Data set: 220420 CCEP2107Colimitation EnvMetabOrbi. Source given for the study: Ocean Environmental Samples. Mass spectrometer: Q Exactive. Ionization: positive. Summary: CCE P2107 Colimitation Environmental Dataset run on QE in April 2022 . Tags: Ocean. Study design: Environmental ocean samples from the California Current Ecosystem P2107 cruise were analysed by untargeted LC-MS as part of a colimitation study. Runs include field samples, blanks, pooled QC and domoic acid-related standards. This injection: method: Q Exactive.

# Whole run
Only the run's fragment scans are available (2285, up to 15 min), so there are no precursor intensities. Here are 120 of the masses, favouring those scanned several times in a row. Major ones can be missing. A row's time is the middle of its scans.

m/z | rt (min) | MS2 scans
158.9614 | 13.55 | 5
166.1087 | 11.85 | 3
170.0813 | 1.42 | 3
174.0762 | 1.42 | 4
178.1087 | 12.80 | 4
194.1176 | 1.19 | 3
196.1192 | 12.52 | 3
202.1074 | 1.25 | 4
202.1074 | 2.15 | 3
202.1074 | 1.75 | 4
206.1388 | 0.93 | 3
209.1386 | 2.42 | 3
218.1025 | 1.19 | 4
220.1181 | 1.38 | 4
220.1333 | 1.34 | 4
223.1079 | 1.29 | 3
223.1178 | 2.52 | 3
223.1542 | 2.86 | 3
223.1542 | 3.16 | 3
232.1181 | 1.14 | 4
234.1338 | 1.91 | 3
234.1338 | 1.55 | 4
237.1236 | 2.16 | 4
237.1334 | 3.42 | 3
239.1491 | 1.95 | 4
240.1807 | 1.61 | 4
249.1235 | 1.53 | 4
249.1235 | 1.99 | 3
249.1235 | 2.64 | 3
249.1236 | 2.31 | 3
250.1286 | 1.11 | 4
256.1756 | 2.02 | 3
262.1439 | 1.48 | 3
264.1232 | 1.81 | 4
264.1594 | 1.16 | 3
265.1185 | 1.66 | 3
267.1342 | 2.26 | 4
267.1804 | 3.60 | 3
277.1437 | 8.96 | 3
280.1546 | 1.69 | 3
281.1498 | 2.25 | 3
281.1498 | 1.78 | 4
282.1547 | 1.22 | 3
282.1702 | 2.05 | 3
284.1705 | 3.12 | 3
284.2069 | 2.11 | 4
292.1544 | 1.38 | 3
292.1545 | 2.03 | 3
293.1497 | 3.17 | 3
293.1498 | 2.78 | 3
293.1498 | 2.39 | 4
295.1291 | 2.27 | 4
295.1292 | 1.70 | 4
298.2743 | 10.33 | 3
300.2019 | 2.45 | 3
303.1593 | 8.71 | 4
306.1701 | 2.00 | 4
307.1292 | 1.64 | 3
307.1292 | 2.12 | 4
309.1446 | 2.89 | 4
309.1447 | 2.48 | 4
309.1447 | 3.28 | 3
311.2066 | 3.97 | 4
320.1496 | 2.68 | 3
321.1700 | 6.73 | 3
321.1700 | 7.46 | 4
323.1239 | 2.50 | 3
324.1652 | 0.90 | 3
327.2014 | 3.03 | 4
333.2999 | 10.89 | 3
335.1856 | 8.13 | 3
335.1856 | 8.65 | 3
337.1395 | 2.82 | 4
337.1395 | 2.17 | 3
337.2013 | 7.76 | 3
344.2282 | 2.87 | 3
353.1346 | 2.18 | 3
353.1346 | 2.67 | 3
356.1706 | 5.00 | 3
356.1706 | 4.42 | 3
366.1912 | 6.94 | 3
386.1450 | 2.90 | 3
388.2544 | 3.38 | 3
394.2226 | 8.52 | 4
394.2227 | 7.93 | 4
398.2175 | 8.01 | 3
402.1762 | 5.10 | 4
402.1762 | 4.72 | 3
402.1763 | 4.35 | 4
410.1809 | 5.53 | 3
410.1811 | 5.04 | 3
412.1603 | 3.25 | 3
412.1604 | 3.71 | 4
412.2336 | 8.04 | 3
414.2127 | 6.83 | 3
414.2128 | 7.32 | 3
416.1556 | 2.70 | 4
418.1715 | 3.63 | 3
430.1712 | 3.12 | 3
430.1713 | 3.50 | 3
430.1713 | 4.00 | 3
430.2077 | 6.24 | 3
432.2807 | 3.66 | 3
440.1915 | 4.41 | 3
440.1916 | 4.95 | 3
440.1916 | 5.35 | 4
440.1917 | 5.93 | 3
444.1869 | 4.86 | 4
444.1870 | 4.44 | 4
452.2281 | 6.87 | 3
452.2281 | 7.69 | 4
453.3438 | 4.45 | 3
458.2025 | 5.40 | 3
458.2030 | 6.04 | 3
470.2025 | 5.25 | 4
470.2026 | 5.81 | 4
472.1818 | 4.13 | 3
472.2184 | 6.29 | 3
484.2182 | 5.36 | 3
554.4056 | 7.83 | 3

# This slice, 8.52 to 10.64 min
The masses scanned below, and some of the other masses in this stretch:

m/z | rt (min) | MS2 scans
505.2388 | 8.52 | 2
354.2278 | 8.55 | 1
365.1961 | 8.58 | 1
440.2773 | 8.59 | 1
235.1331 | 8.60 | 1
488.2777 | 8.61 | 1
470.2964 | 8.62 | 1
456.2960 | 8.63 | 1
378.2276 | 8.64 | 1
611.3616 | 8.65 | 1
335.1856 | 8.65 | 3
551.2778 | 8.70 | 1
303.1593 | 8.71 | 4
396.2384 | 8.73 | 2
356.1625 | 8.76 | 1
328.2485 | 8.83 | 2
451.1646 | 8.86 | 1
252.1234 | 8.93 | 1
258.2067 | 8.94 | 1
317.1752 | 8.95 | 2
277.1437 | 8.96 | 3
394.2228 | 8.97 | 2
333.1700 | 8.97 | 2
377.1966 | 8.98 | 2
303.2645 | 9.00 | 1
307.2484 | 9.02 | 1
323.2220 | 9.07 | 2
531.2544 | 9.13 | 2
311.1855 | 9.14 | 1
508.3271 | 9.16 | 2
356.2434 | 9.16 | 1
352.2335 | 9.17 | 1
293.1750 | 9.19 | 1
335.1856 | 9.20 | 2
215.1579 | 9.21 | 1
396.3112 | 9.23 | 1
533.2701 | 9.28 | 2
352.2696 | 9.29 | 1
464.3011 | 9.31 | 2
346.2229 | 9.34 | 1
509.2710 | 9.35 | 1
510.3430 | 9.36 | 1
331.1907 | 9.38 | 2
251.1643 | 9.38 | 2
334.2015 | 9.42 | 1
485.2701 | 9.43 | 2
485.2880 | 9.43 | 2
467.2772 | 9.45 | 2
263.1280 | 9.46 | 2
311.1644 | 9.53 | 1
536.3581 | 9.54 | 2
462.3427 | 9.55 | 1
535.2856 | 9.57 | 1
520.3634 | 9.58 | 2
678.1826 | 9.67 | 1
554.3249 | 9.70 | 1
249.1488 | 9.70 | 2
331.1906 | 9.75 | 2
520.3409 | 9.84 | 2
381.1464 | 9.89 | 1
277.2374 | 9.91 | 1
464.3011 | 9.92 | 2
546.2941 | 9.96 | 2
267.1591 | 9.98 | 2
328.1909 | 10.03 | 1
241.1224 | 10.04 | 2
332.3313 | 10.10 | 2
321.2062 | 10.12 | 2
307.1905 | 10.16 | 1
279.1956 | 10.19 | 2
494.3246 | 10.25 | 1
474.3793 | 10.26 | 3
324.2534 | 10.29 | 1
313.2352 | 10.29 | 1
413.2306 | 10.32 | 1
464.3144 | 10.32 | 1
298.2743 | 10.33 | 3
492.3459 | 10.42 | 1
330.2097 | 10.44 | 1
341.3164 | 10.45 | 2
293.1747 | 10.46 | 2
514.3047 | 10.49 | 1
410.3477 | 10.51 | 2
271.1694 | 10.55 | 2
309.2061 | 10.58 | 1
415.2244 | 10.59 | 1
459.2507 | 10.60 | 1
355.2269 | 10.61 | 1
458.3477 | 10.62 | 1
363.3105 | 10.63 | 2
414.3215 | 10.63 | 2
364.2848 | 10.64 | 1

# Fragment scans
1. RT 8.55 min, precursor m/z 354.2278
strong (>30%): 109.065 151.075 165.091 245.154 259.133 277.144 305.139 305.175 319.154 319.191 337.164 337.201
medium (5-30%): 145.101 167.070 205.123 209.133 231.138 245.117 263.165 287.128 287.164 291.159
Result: C19H32NO5+; most likely C19H28O5 as [M+NH4]+. No structure assigned. (p = 0.99).
Peaks:
109.065: C7H9O+
145.101: C11H13+
151.075: C9H11O2+
165.091: C10H13O2+
167.070: C9H11O3+
205.123: C13H17O2+
209.133: C16H17+
245.154: C16H21O2+
259.133: C16H19O3+
263.165: C16H23O3+ (loss of C3H9NO2)
277.144: C16H21O4+
287.164: C18H23O3+
291.159: C17H23O4+
305.175: C18H25O4+
319.191: C19H27O4+ (loss of H2O + NH3)
337.201: C19H29O5+ (loss of NH3)

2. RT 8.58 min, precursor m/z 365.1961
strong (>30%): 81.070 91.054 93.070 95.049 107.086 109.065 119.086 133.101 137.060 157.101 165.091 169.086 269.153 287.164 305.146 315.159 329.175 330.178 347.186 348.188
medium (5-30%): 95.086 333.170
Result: The ion is C20H29O6+. (p = 1.00).
Peaks:
81.070: C6H9+
91.054: C7H7+
93.070: C7H9+
95.049: C6H7O+
95.086: C7H11+
107.086: C8H11+
109.065: C7H9O+
119.086: C9H11+
133.101: C10H13+
137.060: C8H9O2+
157.101: C12H13+
165.091: C10H13O2+
169.086: C9H13O3+
269.153: C18H21O2+
287.164: C18H23O3+ (loss of C2H6O3)
315.159: C19H23O4+
329.175: C20H25O4+ (loss of 2 H2O)
333.170: C19H25O5+ (loss of CH4O)
347.186: C20H27O5+ (loss of H2O)

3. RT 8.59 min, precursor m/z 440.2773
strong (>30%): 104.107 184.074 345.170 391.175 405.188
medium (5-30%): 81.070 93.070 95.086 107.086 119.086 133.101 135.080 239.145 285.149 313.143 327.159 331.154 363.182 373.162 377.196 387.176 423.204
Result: Level 3: LPC 12:0 | C20H42NO7P | [M+H]+.
Peaks:
81.070: C6H9+
93.070: C7H9+
95.086: C7H11+
104.107: C5H14NO+
107.086: C8H11+
119.086: C9H11+
133.101: C10H13+
135.080: C9H11O+
184.074: C5H15NO4P+

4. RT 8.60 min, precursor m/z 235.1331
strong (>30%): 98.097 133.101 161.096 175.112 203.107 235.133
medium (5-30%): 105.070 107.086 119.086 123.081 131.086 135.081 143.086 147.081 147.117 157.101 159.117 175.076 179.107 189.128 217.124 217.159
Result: The ion is C14H19O3+. (p = 1.00).
Peaks:
105.070: C8H9+
107.086: C8H11+
119.086: C9H11+
123.081: C8H11O+
131.086: C10H11+
133.101: C10H13+
135.081: C9H11O+
143.086: C11H11+ (loss of C3H8O3)
147.081: C10H11O+ (loss of C4H8O2)
147.117: C11H15+ (loss of C3H4O3)
157.101: C12H13+ (loss of C2H6O3)
159.117: C12H15+ (loss of C2H4O3)
161.096: C11H13O+ (loss of C3H6O2)
175.076: C11H11O2+ (loss of C3H8O)
175.112: C12H15O+ (loss of C2H4O2)
179.107: C11H15O2+ (loss of C3H4O)
189.128: C13H17O+ (loss of CH2O2)
203.107: C13H15O2+ (loss of CH4O)
235.133: C14H19O3+ (precursor)

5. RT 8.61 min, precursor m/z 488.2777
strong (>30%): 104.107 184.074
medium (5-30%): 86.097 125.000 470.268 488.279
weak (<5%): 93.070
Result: LPC 16:4, C24H42NO7P, [M+H]+; lysophosphatidylcholine by its class-specific fragments. Double-bond position and branching are not determined.
Peaks:
86.097: C5H12N+
104.107: C5H14NO+
125.000: C2H6O4P+
184.074: C5H15NO4P+
470.268: C24H41NO6P+ (loss of H2O)
488.279: C24H43NO7P+ (precursor)

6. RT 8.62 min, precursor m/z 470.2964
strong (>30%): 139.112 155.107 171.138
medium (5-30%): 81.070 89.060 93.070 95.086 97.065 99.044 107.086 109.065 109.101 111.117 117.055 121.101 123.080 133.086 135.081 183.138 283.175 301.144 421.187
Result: C21H44NO10+; most likely C21H40O10 as [M+NH4]+. No structure assigned. (p = 0.94).
Peaks:
81.070: C6H9+
89.060: C4H9O2+
93.070: C7H9+
95.086: C7H11+
97.065: C6H9O+
99.044: C5H7O2+
107.086: C8H11+
109.065: C7H9O+
109.101: C8H13+
111.117: C8H15+
117.055: C5H9O3+
121.101: C9H13+
123.080: C8H11O+
133.086: C6H13O3+
135.081: C9H11O+
139.112: C9H15O+
155.107: C9H15O2+
171.138: C10H19O2+
183.138: C11H19O2+
283.175: C12H27O7+

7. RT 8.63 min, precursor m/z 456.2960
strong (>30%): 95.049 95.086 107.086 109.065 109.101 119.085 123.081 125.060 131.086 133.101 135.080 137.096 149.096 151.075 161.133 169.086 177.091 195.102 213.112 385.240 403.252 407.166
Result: C24H42NO7+; most likely C24H38O7 as [M+NH4]+. No structure assigned. (p = 0.96).
Peaks:
95.049: C6H7O+
95.086: C7H11+
107.086: C8H11+
109.065: C7H9O+
109.101: C8H13+
119.085: C9H11+
123.081: C8H11O+
125.060: C7H9O2+
131.086: C10H11+
133.101: C10H13+
135.080: C9H11O+
137.096: C9H13O+
149.096: C10H13O+
151.075: C9H11O2+
161.133: C12H17+
169.086: C9H13O3+
177.091: C11H13O2+
195.102: C11H15O3+
213.112: C11H17O4+

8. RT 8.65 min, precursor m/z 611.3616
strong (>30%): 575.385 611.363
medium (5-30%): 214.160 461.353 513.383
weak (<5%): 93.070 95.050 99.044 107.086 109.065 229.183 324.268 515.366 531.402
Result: Neutral losses: HCl to 575.385. Candidate ion formulas, none certain: C36H52ClN2O4+ 0.09.

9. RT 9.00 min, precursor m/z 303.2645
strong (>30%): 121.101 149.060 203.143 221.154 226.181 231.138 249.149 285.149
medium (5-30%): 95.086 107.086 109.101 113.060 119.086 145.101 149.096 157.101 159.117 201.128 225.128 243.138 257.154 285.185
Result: Ion formula probably C16H35N2O3+. Another ion of the same compound would help confirm this. Some main peaks are unassigned, so the spectrum may be mixed.

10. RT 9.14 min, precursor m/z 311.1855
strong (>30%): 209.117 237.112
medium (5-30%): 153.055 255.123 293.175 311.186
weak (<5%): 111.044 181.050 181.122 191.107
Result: Ion formula probably C17H27O5+. (p = 0.83).
Peaks:
111.044: C6H7O2+
153.055: C8H9O3+
181.050: C9H9O4+
191.107: C12H15O2+
209.117: C12H17O3+
237.112: C13H17O4+ (loss of C4H10O)
255.123: C13H19O5+ (loss of C4H8)
293.175: C17H25O4+ (loss of H2O)
311.186: C17H27O5+ (precursor)

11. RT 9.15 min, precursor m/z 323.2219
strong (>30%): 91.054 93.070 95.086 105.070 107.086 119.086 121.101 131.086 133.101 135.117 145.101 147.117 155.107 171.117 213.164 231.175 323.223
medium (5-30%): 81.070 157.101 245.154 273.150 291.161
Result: A weak lead: MG 16:4, C19H30O4, [M+H]+. (p = 0.50).
Peaks:
81.070: C6H9+
91.054: C7H7+
93.070: C7H9+
95.086: C7H11+
105.070: C8H9+
107.086: C8H11+
119.086: C9H11+
121.101: C9H13+
131.086: C10H11+
133.101: C10H13+
135.117: C10H15+
145.101: C11H13+
147.117: C11H15+
155.107: C9H15O2+
157.101: C12H13+
171.117: C13H15+
213.164: C16H21+
231.175: C16H23O+ (loss of C3H8O3)
245.154: C16H21O2+
323.223: C19H31O4+ (precursor)

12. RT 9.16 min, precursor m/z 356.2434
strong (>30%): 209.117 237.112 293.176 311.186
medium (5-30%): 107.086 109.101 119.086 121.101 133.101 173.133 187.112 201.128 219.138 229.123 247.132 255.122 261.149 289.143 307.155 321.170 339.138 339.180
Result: Ion formula probably C19H34NO5+. (p = 0.76).
Peaks:
107.086: C8H11+
109.101: C8H13+
119.086: C9H11+
121.101: C9H13+
133.101: C10H13+
173.133: C13H17+
187.112: C13H15O+
209.117: C12H17O3+
255.122: C13H19O5+
261.149: C16H21O3+
293.176: C17H25O4+
311.186: C17H27O5+ (loss of C2H7N)

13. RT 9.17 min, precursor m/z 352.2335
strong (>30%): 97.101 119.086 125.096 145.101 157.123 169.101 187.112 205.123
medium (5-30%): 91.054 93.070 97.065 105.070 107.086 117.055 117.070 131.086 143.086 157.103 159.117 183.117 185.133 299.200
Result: C16H34NO7+; most likely C16H30O7 as [M+NH4]+. No structure assigned. This scan alone may not settle the call. (p = 0.92).
Peaks:
91.054: C7H7+
93.070: C7H9+
97.065: C6H9O+
97.101: C7H13+
105.070: C8H9+
107.086: C8H11+
117.055: C5H9O3+
117.070: C9H9+
119.086: C9H11+
125.096: C8H13O+
131.086: C10H11+
143.086: C11H11+
145.101: C11H13+
157.123: C9H17O2+
159.117: C12H15+
169.101: C13H13+
183.117: C14H15+
185.133: C14H17+
187.112: C13H15O+
205.123: C13H17O2+

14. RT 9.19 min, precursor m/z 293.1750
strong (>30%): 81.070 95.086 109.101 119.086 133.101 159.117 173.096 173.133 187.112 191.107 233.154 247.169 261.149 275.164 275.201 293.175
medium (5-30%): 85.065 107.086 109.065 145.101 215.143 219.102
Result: The ion is C17H25O4+. This scan alone may not settle the call. (p = 0.98).
Peaks:
81.070: C6H9+
85.065: C5H9O+
95.086: C7H11+
107.086: C8H11+
109.065: C7H9O+
109.101: C8H13+
119.086: C9H11+
133.101: C10H13+
145.101: C11H13+
159.117: C12H15+
173.096: C12H13O+
173.133: C13H17+
187.112: C13H15O+
191.107: C12H15O2+
215.143: C15H19O+ (loss of C2H6O3)
219.102: C13H15O3+ (loss of C4H10O)
233.154: C15H21O2+ (loss of C2H4O2)
247.169: C16H23O2+ (loss of CH2O2)
261.149: C16H21O3+ (loss of CH4O)
275.164: C17H23O3+ (loss of H2O)
293.175: C17H25O4+ (precursor)

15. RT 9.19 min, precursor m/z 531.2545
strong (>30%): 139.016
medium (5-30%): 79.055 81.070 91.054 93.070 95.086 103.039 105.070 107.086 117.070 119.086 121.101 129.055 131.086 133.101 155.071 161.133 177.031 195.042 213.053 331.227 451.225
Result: Small ions: 161.133 C12H17+, 155.071 C8H11O3+, 133.101 C10H13+, 131.086 C10H11+, 129.055 C6H9O3+, 121.101 C9H13+, 119.086 C9H11+, 117.070 C9H9+, 107.086 C8H11+, 105.070 C8H9+, 103.039 C4H7O3+, 95.086 C7H11+, 93.070 C7H9+, 91.054 C7H7+, 81.070 C6H9+, 79.055 C6H7+. Possible markers: 91.054 (benzyl or tropylium). Candidate ion formulas, none certain: C26H44O7PS+ 0.11.

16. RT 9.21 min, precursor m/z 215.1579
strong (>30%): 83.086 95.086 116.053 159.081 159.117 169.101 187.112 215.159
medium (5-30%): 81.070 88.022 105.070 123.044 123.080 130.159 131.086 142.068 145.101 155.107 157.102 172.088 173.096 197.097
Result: C11H23N2S+; most likely C11H22N2S as [M+H]+. No structure assigned.

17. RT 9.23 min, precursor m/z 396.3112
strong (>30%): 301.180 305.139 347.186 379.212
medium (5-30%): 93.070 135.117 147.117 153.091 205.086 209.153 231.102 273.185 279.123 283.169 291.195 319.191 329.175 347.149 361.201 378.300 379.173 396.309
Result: Ion formula probably C23H42NO4+. This scan alone may not settle the call. Some main peaks are unassigned, so the spectrum may be mixed.

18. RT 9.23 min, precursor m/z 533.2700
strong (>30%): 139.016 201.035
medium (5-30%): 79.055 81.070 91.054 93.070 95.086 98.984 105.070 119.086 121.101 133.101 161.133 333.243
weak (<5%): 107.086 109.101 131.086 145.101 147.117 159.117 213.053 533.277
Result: Small ions: 161.133 C12H17+, 133.101 C10H13+, 121.101 C9H13+, 119.086 C9H11+, 105.070 C8H9+, 95.086 C7H11+, 93.070 C7H9+, 91.054 C7H7+, 81.070 C6H9+, 79.055 C6H7+. Candidate ion formulas, none certain: C26H46O7PS+ 0.11.

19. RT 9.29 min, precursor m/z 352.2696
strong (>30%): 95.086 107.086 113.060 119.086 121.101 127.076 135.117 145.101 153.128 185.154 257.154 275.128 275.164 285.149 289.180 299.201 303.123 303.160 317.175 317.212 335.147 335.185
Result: The ion is C17H38NO6+. This scan alone may not settle the call. Some main peaks are unassigned, so the spectrum may be mixed.

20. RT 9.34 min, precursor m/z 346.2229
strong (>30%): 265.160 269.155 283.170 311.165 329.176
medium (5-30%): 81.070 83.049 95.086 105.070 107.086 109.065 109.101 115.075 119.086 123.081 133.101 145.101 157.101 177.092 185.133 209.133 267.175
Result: Ion formula probably C17H32NO6+. This spectrum alone may not be enough to confirm it.

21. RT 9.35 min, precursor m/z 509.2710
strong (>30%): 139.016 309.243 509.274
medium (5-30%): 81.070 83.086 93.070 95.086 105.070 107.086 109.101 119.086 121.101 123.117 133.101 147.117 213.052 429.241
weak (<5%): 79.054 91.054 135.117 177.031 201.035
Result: Small ions: 147.117 C11H15+, 133.101 C10H13+, 123.117 C9H15+, 121.101 C9H13+, 119.086 C9H11+, 109.101 C8H13+, 107.086 C8H11+, 105.070 C8H9+, 95.086 C7H11+, 93.070 C7H9+, 83.086 C6H11+, 81.070 C6H9+.

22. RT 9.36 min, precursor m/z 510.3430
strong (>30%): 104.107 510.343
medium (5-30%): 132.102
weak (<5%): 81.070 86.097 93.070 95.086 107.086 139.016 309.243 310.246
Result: Likely LDGCC 18:4, CCC=CCC=CCC=CCC=CCCCCC(=O)OCC(O)COC(OCC[N+](C)(C)C)C(=O)[O-] or a close isomer (C28H47NO7, [M+H]+). (p = 0.75).
Peaks:
86.097: C5H12N+
104.107: C5H14NO+
132.102: C6H14NO2+
510.343: C28H48NO7+ (precursor)

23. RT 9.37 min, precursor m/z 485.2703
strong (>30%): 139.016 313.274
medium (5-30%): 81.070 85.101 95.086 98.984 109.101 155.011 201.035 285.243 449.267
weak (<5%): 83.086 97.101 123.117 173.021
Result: Small ions: 109.101 C8H13+, 95.086 C7H11+, 85.101 C6H13+, 81.070 C6H9+.

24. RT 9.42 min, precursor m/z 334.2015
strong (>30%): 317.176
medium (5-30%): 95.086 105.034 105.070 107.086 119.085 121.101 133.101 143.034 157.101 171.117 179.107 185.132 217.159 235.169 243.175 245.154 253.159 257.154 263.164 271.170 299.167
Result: C19H28NO4+; most likely C19H24O4 as [M+NH4]+. No structure assigned.

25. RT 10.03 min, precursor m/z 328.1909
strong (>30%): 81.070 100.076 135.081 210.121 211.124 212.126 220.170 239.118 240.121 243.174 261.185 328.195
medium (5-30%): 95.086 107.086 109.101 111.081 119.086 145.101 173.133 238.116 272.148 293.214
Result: Small ions: 173.133 C13H17+, 145.101 C11H13+, 135.081 C9H11O+, 119.086 C9H11+, 111.081 C7H11O+, 109.101 C8H13+, 107.086 C8H11+, 100.076 C5H10NO+, 95.086 C7H11+, 81.070 C6H9+.

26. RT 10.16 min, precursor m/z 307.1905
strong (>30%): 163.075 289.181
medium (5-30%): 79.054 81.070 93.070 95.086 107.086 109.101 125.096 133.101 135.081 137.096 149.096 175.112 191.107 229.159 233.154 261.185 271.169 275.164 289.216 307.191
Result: A weak lead: FA 18:5;O2, C18H26O4, [M+H]+. (p = 0.57).
Peaks:
79.054: C6H7+
81.070: C6H9+
93.070: C7H9+
95.086: C7H11+
107.086: C8H11+
109.101: C8H13+
125.096: C8H13O+
133.101: C10H13+
135.081: C9H11O+
137.096: C9H13O+
149.096: C10H13O+
163.075: C10H11O2+
175.112: C12H15O+
191.107: C12H15O2+
229.159: C16H21O+ (loss of C2H6O3)
233.154: C15H21O2+ (loss of C3H6O2)
261.185: C17H25O2+ (loss of CH2O2)
271.169: C18H23O2+ (loss of 2 H2O)
275.164: C17H23O3+ (loss of CH4O)
289.181: C18H25O3+ (loss of H2O)
307.191: C18H27O4+ (precursor)

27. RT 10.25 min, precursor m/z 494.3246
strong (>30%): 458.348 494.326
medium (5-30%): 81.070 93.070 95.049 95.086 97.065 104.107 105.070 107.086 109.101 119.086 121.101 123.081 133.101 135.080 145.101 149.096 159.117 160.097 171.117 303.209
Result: Neutral losses: HCl to 458.348. Small ions: 171.117 C13H15+, 160.097 C7H14NO3+, 159.117 C12H15+, 149.096 C10H13O+, 145.101 C11H13+, 135.080 C9H11O+, 133.101 C10H13+, 123.081 C8H11O+, 121.101 C9H13+, 119.086 C9H11+, 109.101 C8H13+, 107.086 C8H11+, 105.070 C8H9+, 104.107 C5H14NO+, 97.065 C6H9O+, 95.086 C7H11+, 95.049 C6H7O+, 93.070 C7H9+, 81.070 C6H9+.

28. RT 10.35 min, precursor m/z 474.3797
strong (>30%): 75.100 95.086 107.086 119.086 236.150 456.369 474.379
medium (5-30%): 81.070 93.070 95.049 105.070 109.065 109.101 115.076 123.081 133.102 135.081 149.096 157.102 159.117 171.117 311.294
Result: Ion formula probably C26H52NO6+. (p = 0.75).
Peaks:
81.070: C6H9+
93.070: C7H9+
95.049: C6H7O+
95.086: C7H11+
105.070: C8H9+
107.086: C8H11+
109.065: C7H9O+
109.101: C8H13+
115.076: C6H11O2+
119.086: C9H11+
123.081: C8H11O+
133.102: C10H13+
135.081: C9H11O+
149.096: C10H13O+
157.102: C12H13+
159.117: C12H15+
171.117: C13H15+
236.150: C10H22NO5+
311.294: C20H39O2+
456.369: C26H50NO5+ (loss of H2O)
474.379: C26H52NO6+ (precursor)

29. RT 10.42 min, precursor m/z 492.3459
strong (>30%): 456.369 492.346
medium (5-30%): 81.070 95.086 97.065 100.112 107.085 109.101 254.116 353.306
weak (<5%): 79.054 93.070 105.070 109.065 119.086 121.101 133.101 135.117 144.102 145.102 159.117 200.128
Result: Neutral losses: HCl to 456.369. Small ions: 145.102 C11H13+, 121.101 C9H13+, 119.086 C9H11+, 109.101 C8H13+, 107.085 C8H11+, 100.112 C6H14N+, 97.065 C6H9O+, 95.086 C7H11+, 81.070 C6H9+.

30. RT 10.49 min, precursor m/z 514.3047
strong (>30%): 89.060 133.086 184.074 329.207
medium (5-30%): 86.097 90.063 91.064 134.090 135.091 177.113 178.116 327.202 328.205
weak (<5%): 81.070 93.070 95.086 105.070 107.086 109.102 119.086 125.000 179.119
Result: Small ions: 133.086 C6H13O3+, 89.060 C4H9O2+, 86.097 C5H12N+. Possible markers: 133.086 (polyethylene glycol unit), 89.060 (polyethylene glycol unit).

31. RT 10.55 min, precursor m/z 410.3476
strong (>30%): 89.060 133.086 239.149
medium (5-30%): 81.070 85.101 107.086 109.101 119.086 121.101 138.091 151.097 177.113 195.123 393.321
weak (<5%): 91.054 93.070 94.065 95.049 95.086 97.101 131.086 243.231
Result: Tentatively 2-[2-[2-[2-(2-undecoxyethoxy)ethoxy]ethoxy]ethoxy]ethanol, CCCCCCCCCCCOCCOCCOCCOCCOCCO or a related isomer (C21H44O6, [M+NH4]+). (p = 0.63).
Peaks:
81.070: C6H9+
85.101: C6H13+
93.070: C7H9+
95.086: C7H11+
107.086: C8H11+
109.101: C8H13+
119.086: C9H11+
121.101: C9H13+
151.097: C6H15O4+
195.123: C8H19O5+
239.149: C10H23O6+
393.321: C21H45O6+ (loss of NH3)

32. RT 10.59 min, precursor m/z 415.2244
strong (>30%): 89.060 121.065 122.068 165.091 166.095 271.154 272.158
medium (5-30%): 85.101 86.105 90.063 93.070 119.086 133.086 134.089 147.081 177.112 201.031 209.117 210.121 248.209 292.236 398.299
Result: Small ions: 165.091 C10H13O2+, 133.086 C6H13O3+, 121.065 C8H9O+, 119.086 C9H11+, 93.070 C7H9+, 89.060 C4H9O2+, 85.101 C6H13+. Possible markers: 133.086 (polyethylene glycol unit), 89.060 (polyethylene glycol unit).

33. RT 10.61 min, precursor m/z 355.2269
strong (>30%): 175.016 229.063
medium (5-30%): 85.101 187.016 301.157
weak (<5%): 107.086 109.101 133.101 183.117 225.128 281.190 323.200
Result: The ion is C23H31O3+. This scan alone may not settle the call. Some main peaks are unassigned, so the spectrum may be mixed.

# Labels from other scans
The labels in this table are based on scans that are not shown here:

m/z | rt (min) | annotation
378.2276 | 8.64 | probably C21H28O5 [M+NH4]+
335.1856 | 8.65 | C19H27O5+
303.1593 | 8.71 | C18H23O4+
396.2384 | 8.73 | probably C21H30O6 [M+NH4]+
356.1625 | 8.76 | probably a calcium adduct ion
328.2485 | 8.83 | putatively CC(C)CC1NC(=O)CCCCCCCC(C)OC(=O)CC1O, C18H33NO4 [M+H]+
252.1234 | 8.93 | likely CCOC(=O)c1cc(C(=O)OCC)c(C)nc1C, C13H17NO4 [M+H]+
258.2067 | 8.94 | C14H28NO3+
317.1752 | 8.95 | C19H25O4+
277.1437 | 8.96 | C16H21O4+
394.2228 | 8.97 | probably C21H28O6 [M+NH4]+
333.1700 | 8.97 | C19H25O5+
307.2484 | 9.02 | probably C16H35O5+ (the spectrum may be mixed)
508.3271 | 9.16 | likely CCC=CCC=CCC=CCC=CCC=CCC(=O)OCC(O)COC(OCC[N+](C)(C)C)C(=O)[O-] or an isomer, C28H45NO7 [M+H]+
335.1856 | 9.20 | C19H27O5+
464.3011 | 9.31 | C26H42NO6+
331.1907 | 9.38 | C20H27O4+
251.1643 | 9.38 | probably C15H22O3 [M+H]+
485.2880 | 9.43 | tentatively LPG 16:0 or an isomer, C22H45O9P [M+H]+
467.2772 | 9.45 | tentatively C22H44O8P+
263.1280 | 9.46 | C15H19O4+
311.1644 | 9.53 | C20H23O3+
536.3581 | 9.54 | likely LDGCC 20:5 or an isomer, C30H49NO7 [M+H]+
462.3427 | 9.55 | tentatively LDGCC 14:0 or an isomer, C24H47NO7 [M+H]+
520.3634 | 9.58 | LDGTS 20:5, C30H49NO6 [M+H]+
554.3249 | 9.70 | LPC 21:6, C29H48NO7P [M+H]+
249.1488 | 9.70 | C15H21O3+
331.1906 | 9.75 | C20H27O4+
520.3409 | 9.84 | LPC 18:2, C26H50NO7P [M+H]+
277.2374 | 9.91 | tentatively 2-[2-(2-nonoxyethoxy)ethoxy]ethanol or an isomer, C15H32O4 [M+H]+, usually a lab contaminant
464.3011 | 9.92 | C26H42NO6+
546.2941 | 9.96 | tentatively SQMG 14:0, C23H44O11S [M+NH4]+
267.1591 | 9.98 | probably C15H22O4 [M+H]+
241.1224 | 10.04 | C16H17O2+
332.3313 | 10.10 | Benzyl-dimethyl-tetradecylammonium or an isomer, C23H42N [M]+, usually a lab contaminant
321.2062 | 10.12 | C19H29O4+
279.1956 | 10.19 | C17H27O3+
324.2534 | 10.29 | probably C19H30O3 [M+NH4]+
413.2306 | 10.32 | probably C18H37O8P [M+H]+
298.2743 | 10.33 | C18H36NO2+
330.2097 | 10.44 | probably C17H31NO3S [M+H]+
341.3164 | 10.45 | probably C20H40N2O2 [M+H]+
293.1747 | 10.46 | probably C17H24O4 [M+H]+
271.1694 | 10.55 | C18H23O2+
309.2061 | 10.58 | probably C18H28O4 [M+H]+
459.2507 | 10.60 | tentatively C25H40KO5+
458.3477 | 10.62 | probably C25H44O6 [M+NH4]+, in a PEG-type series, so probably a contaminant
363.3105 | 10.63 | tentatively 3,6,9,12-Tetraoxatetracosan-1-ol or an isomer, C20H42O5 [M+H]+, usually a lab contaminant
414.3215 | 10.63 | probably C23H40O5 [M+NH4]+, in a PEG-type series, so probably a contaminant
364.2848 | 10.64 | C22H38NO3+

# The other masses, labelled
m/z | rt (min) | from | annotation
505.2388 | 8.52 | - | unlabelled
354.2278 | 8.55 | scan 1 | probably C19H28O5 [M+NH4]+
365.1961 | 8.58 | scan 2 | C20H29O6+
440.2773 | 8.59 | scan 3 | LPC 12:0, C20H42NO7P [M+H]+
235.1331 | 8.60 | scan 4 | C14H19O3+
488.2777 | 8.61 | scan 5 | LPC 16:4, C24H42NO7P [M+H]+
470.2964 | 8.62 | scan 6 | probably C21H40O10 [M+NH4]+, in a PEG-type series, so probably a contaminant
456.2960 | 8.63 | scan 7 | probably C24H38O7 [M+NH4]+
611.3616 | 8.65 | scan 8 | unlabelled
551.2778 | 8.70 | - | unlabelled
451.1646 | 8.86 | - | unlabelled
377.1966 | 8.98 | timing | probably [M+H]+ of the molecule that gives 394.2228 (C21H28O6)
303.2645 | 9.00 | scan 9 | tentatively C16H35N2O3+ (the spectrum may be mixed)
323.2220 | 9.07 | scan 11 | tentatively MG 16:4, C19H30O4 [M+H]+
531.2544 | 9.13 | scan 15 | unlabelled
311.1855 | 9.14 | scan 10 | tentatively C17H27O5+
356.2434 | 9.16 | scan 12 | tentatively C19H34NO5+
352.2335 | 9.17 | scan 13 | probably C16H30O7 [M+NH4]+, in a PEG-type series, so probably a contaminant
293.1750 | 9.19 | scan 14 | probably C17H25O4+
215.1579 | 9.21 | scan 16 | probably C11H22N2S [M+H]+
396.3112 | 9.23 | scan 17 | tentatively C23H42NO4+ (the spectrum may be mixed)
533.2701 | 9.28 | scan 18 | unlabelled
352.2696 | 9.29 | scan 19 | probably C17H38NO6+ (the spectrum may be mixed)
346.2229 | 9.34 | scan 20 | tentatively C17H32NO6+
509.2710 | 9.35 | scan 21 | unlabelled
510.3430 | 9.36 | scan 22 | likely LDGCC 18:4 or an isomer, C28H47NO7 [M+H]+
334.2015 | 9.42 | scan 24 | probably C19H24O4 [M+NH4]+
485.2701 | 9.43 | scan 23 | unlabelled
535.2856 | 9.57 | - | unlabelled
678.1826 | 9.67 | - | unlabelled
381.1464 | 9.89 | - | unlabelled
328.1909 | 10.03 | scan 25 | unlabelled
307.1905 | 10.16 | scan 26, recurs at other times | tentatively FA 18:5;O2, C18H26O4 [M+H]+ (perhaps background, or a peak's tail)
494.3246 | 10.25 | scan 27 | unlabelled
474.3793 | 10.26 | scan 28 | tentatively C26H52NO6+
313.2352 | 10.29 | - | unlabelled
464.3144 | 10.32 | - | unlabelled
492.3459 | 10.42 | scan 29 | unlabelled
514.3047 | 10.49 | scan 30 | unlabelled
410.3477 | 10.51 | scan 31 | tentatively 2-[2-[2-[2-(2-undecoxyethoxy)ethoxy]ethoxy]ethoxy]ethanol or an isomer, C21H44O6 [M+NH4]+, usually a lab contaminant
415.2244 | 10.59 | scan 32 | unlabelled
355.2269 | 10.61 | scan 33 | probably C23H31O3+ (the spectrum may be mixed)

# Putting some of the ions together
- At 8.97 min, 2 masses probably come from one molecule, C21H28O6: 394.2228 [M+NH4]+ and 377.1966 [M+H]+.